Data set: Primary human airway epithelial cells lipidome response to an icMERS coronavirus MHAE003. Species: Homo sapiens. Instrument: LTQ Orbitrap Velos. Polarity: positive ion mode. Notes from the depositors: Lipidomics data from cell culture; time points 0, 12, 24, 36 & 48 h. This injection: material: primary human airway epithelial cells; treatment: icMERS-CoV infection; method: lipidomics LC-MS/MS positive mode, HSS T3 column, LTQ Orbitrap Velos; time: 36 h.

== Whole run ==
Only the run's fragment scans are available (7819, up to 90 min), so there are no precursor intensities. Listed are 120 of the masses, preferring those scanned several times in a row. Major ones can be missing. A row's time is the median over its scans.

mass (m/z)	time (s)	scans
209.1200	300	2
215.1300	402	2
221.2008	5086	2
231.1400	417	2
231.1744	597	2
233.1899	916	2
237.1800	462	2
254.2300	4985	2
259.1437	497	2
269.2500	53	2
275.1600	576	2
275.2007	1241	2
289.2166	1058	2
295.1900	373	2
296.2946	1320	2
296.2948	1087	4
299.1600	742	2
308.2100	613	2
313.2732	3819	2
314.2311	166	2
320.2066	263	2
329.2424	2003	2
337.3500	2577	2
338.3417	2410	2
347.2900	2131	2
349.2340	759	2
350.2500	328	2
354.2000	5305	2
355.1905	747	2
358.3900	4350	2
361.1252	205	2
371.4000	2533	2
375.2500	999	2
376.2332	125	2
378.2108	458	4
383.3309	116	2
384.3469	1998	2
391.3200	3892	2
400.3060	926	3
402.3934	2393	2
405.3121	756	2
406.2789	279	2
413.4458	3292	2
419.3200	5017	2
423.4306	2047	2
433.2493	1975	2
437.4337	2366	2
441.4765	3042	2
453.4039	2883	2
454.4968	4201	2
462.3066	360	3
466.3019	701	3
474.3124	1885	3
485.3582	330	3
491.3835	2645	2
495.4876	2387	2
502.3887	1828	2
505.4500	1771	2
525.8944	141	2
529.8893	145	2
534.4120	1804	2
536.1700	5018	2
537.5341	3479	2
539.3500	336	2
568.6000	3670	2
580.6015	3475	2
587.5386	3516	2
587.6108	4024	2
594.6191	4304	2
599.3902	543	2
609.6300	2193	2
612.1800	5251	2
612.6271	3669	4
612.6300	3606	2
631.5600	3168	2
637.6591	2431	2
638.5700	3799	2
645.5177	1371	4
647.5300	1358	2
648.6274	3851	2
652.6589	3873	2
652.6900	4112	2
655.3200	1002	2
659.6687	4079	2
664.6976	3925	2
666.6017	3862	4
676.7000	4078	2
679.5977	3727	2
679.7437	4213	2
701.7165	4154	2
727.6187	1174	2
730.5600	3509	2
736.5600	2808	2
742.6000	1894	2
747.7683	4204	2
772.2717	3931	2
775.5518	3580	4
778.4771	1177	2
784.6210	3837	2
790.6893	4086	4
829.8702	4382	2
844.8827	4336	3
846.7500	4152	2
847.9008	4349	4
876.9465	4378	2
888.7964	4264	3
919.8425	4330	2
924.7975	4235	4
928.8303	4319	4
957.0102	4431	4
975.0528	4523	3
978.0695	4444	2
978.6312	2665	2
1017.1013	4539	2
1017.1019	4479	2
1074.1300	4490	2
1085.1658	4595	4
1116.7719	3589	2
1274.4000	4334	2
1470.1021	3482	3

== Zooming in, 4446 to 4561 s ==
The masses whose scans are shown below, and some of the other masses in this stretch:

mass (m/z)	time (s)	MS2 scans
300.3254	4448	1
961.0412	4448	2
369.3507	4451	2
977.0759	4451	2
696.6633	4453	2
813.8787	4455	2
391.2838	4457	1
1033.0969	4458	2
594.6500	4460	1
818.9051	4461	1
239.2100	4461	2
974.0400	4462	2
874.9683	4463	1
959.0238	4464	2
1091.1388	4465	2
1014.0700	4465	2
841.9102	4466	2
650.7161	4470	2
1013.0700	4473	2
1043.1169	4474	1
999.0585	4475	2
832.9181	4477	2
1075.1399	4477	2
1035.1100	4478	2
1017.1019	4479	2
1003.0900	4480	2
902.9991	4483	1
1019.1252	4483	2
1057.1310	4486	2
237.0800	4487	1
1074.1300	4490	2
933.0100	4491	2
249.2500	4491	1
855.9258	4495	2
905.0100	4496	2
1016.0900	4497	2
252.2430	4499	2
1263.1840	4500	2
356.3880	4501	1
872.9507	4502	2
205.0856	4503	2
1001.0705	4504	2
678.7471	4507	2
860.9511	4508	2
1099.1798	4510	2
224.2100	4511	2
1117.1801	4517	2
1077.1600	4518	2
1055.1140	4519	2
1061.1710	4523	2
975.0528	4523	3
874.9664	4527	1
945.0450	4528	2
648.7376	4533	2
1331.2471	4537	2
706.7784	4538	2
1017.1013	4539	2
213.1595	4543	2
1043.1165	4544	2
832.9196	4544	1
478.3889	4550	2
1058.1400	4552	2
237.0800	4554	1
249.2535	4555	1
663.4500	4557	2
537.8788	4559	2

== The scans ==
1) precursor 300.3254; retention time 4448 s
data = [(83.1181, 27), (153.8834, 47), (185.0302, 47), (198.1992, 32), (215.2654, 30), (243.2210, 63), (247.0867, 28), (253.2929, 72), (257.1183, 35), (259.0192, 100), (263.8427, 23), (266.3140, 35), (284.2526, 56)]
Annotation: Ion formula probably C19H42NO+. Some main peaks are unassigned, so the spectrum may be mixed.

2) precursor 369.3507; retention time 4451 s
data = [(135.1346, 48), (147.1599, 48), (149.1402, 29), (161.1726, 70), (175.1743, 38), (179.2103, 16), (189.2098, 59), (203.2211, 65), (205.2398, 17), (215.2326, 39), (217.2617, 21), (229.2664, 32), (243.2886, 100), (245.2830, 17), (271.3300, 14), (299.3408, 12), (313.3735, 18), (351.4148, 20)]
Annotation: Ion formula C27H45+; adduct and structure open. This scan alone may not settle the call. Some main peaks are unassigned, so the spectrum may be mixed.

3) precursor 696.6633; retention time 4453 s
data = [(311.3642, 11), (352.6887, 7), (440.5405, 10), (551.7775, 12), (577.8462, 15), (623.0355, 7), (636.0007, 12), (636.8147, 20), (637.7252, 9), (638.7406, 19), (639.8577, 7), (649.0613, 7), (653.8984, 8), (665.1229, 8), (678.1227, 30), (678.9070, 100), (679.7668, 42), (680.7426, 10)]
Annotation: Ion formula probably C47H86NO2+.

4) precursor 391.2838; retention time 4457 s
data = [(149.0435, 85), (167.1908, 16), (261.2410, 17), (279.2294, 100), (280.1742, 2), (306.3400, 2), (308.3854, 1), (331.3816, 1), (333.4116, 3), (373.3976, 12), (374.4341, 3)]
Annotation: Ion formula probably C24H39O4+. This scan alone may not settle the call.

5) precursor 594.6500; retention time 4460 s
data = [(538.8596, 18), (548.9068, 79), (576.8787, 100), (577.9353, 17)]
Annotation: Ion formula probably C40H84NO+. This scan alone may not settle the call.

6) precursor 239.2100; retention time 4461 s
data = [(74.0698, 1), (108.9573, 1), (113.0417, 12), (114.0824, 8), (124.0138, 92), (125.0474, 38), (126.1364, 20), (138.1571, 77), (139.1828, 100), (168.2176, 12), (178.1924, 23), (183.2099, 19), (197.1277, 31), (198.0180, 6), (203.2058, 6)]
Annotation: Ion formula C14H27N2O+; adduct and structure open. This scan alone may not settle the call. Some main peaks are unassigned, so the spectrum may be mixed.

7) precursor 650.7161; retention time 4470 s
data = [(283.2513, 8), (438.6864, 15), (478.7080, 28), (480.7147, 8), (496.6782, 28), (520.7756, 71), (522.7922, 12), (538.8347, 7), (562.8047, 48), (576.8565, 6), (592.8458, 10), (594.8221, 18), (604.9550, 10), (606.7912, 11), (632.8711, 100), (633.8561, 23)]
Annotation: Ion formula C44H92NO+; adduct and structure open. This scan alone may not settle the call.

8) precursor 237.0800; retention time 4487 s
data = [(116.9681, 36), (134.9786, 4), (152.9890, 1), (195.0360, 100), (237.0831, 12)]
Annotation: Likely inorganic or metal-containing ion. Estimated probability 0.93.

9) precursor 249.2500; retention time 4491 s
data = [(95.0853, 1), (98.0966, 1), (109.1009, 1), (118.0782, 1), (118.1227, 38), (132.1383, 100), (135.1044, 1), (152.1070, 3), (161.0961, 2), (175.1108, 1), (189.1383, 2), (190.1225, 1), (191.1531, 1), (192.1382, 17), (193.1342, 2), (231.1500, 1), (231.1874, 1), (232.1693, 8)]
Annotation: Formula: undetermined. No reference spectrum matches.

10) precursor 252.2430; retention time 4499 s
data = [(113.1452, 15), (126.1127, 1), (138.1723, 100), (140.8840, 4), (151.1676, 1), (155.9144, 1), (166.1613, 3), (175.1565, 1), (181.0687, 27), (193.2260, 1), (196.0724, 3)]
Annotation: Ion formula C15H30N3+; adduct and structure open. This scan alone may not settle the call. Some main peaks are unassigned, so the spectrum may be mixed.

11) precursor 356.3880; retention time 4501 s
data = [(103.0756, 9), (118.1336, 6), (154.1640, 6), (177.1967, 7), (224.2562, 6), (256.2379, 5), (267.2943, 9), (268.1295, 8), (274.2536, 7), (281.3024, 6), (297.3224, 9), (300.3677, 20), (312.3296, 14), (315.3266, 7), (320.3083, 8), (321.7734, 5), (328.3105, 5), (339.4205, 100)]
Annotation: Ion formula probably C23H50NO+. This scan alone may not settle the call. Some main peaks are unassigned, so the spectrum may be mixed.

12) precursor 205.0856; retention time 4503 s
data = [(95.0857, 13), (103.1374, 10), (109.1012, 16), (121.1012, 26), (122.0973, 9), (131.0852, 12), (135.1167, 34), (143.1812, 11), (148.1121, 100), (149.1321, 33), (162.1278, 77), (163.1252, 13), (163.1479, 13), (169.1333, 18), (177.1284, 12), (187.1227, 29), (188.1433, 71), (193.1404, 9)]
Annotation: Ion formula probably C12H13O3+. This scan alone may not settle the call.

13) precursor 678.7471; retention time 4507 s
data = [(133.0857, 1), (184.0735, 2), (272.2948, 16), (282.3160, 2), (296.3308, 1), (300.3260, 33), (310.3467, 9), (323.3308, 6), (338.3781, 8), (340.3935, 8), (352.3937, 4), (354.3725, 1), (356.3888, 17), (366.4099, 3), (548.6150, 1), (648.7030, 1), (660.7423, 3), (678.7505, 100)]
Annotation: Formula candidates: C46H96NO+, score 0.74. Under C46H96NO+: assigned ions: 660.7423 C46H94N+, 366.4099 C25H52N+, 356.3888 C23H50NO+, 354.3725 C23H48NO+, 352.3937 C24H50N+, 340.3935 C23H50N+, 338.3781 C23H48N+, 323.3308 C22H43O+, 310.3467 C21H44N+, 300.3260 C19H42NO+, 282.3160 C19H40N+, 272.2948 C17H38NO+. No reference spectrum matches.

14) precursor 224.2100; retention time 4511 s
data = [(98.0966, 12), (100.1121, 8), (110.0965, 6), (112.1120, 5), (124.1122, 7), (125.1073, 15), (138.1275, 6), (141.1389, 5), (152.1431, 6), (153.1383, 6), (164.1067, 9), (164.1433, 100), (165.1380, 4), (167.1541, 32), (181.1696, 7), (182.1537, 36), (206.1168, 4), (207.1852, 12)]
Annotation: C13H26N3+; most likely C13H25N3 as [M+H]+. No structure assigned. Estimated probability 0.87.
Peak formulas, by exact mass:
- 98.0966: C6H12N+
- 100.1121: C6H14N+
- 110.0965: C7H12N+
- 112.1120: C7H14N+
- 124.1122: C8H14N+
- 125.1073: C7H13N2+ (loss of C6H13N)
- 138.1275: C9H16N+ (loss of C4H10N2)
- 141.1389: C8H17N2+ (loss of C5H9N)
- 152.1431: C10H18N+ (loss of C3H8N2)
- 153.1383: C9H17N2+ (loss of C4H9N)
- 164.1433: C11H18N+ (loss of C2H8N2)
- 165.1380: C10H17N2+ (loss of C3H9N)
- 167.1541: C10H19N2+ (loss of C3H7N)
- 181.1696: C11H21N2+ (loss of C2H5N)
- 207.1852: C13H23N2+ (loss of NH3)
Structure candidates for C13H25N3 [M+H]+, most likely first:
- CC(C)C1N2CC3(C)CN1CC(C)(C2)C3N: 11%
- not listed: 89%

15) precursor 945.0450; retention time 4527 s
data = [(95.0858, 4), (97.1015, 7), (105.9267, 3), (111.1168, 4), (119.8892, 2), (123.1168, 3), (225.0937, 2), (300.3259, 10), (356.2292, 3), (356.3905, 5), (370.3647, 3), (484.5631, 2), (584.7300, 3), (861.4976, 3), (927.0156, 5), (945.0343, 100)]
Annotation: Low-mass fragments fit 123.1168 C9H15+, 111.1168 C8H15+, 97.1015 C7H13+, 95.0858 C7H11+. Formula: undetermined. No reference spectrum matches.

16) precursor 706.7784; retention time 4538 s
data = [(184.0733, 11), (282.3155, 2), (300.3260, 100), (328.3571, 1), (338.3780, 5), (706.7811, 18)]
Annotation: Formula candidates: C48H100NO+, score 0.58. Under C48H100NO+: assigned product ions: 338.3780 C23H48N+, 300.3260 C19H42NO+. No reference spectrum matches.

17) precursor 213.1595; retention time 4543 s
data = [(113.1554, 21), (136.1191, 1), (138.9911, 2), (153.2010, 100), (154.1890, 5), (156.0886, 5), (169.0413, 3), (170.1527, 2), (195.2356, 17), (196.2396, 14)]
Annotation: Ion formula probably C11H21N2O2+. Some main peaks are unassigned, so the spectrum may be mixed.

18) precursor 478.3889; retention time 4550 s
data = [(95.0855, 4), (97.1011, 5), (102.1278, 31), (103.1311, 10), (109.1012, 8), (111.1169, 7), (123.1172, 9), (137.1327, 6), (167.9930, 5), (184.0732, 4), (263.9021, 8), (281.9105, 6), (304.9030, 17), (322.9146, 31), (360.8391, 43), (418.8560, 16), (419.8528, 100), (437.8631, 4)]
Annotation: Low-mass fragments fit 137.1327 C10H17+, 123.1172 C9H15+, 111.1169 C8H15+, 109.1012 C8H13+, 102.1278 C6H16N+. Formula: undetermined. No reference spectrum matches.

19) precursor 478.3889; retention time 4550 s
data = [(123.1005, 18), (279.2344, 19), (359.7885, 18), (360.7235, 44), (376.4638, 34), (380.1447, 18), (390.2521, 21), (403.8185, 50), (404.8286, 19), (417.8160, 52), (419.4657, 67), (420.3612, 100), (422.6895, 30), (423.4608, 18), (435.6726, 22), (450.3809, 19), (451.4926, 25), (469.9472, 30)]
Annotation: Ion formula probably C29H52NO4+.

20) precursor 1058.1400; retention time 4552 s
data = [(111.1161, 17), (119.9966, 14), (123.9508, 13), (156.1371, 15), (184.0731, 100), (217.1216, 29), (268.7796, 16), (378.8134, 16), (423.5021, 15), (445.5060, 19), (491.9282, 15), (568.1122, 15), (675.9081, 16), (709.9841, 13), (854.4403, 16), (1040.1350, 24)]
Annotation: Precursor loses H2O to 1040.1350. Low-mass fragments fit 111.1161 C8H15+. Formula: undetermined. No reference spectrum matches.

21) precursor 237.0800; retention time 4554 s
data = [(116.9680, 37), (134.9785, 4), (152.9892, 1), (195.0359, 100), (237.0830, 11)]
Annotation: Likely inorganic or metal-containing ion. Estimated probability 0.93.

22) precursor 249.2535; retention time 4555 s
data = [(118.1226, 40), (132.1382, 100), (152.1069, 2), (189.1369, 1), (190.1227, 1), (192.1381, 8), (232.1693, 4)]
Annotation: Low-mass fragments fit 132.1382 C7H18NO+, 118.1226 C6H16NO+. Formula: undetermined. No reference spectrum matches.

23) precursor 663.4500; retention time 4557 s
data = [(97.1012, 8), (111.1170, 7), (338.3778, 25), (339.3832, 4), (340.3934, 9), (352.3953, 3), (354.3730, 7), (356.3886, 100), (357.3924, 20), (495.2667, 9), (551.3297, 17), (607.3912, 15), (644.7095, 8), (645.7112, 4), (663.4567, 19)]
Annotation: Ion formula probably C42H64O4P+. The call may need more than this one scan.

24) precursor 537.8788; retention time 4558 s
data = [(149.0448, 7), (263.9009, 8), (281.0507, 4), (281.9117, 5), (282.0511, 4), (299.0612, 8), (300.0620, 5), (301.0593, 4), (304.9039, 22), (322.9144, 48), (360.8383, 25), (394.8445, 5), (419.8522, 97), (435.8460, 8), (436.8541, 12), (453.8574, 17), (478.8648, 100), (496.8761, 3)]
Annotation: Likely inorganic or metal-containing ion. Estimated probability 0.80.

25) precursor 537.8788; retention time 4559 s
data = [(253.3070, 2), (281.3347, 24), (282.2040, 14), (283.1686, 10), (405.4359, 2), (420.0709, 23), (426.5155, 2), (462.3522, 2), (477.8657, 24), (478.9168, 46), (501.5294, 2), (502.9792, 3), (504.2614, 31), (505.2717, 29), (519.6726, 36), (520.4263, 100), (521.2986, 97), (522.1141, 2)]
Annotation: Likely inorganic or metal-containing ion. This scan alone may not settle the call. Estimated probability 0.78.

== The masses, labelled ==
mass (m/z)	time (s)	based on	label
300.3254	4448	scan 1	tentatively C19H42NO+ (the spectrum may be mixed)
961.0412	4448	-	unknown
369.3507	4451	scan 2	probably C27H45+ (the spectrum may be mixed)
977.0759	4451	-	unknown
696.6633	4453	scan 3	tentatively C47H86NO2+
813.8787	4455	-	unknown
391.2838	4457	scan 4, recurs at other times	tentatively C24H39O4+ (perhaps background, or a peak's tail)
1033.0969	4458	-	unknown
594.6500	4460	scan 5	tentatively C40H84NO+
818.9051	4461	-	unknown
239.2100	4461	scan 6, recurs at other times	probably C14H27N2O+ (the spectrum may be mixed) (perhaps background, or a peak's tail)
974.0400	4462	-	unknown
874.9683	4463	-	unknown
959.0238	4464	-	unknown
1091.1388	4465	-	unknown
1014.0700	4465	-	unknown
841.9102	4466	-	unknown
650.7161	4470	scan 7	probably C44H92NO+
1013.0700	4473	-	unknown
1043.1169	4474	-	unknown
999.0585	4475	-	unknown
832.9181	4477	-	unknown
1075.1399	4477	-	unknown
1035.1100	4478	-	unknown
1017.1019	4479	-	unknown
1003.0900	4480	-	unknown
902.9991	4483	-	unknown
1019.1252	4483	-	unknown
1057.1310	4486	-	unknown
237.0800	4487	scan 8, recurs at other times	probably an inorganic or metal-containing ion (perhaps background, or a peak's tail)
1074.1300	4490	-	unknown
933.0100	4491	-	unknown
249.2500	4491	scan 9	unknown
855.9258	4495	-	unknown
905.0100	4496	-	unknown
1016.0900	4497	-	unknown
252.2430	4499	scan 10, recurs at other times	probably C15H30N3+ (the spectrum may be mixed) (perhaps background, or a peak's tail)
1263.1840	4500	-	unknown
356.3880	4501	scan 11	tentatively C23H50NO+ (the spectrum may be mixed)
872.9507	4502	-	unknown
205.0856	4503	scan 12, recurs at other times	tentatively C12H13O3+ (perhaps background, or a peak's tail)
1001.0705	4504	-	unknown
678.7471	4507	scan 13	unknown
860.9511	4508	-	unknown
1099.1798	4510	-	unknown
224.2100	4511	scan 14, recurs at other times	probably C13H25N3 [M+H]+ (perhaps background, or a peak's tail)
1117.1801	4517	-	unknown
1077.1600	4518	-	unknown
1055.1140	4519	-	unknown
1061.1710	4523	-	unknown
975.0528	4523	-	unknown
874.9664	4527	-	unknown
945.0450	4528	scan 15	unknown
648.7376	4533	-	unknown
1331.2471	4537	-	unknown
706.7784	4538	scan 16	unknown
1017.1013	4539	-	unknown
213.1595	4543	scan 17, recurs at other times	tentatively C11H21N2O2+ (the spectrum may be mixed) (perhaps background, or a peak's tail)
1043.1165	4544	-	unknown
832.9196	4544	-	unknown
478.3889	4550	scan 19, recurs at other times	tentatively C29H52NO4+ (perhaps background, or a peak's tail)
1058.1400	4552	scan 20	unknown
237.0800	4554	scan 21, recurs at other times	probably an inorganic or metal-containing ion (perhaps background, or a peak's tail)
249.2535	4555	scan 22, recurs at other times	unknown (perhaps background, or a peak's tail)
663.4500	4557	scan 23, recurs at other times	tentatively C42H64O4P+ (perhaps background, or a peak's tail)
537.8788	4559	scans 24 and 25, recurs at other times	probably an inorganic or metal-containing ion (perhaps background, or a peak's tail)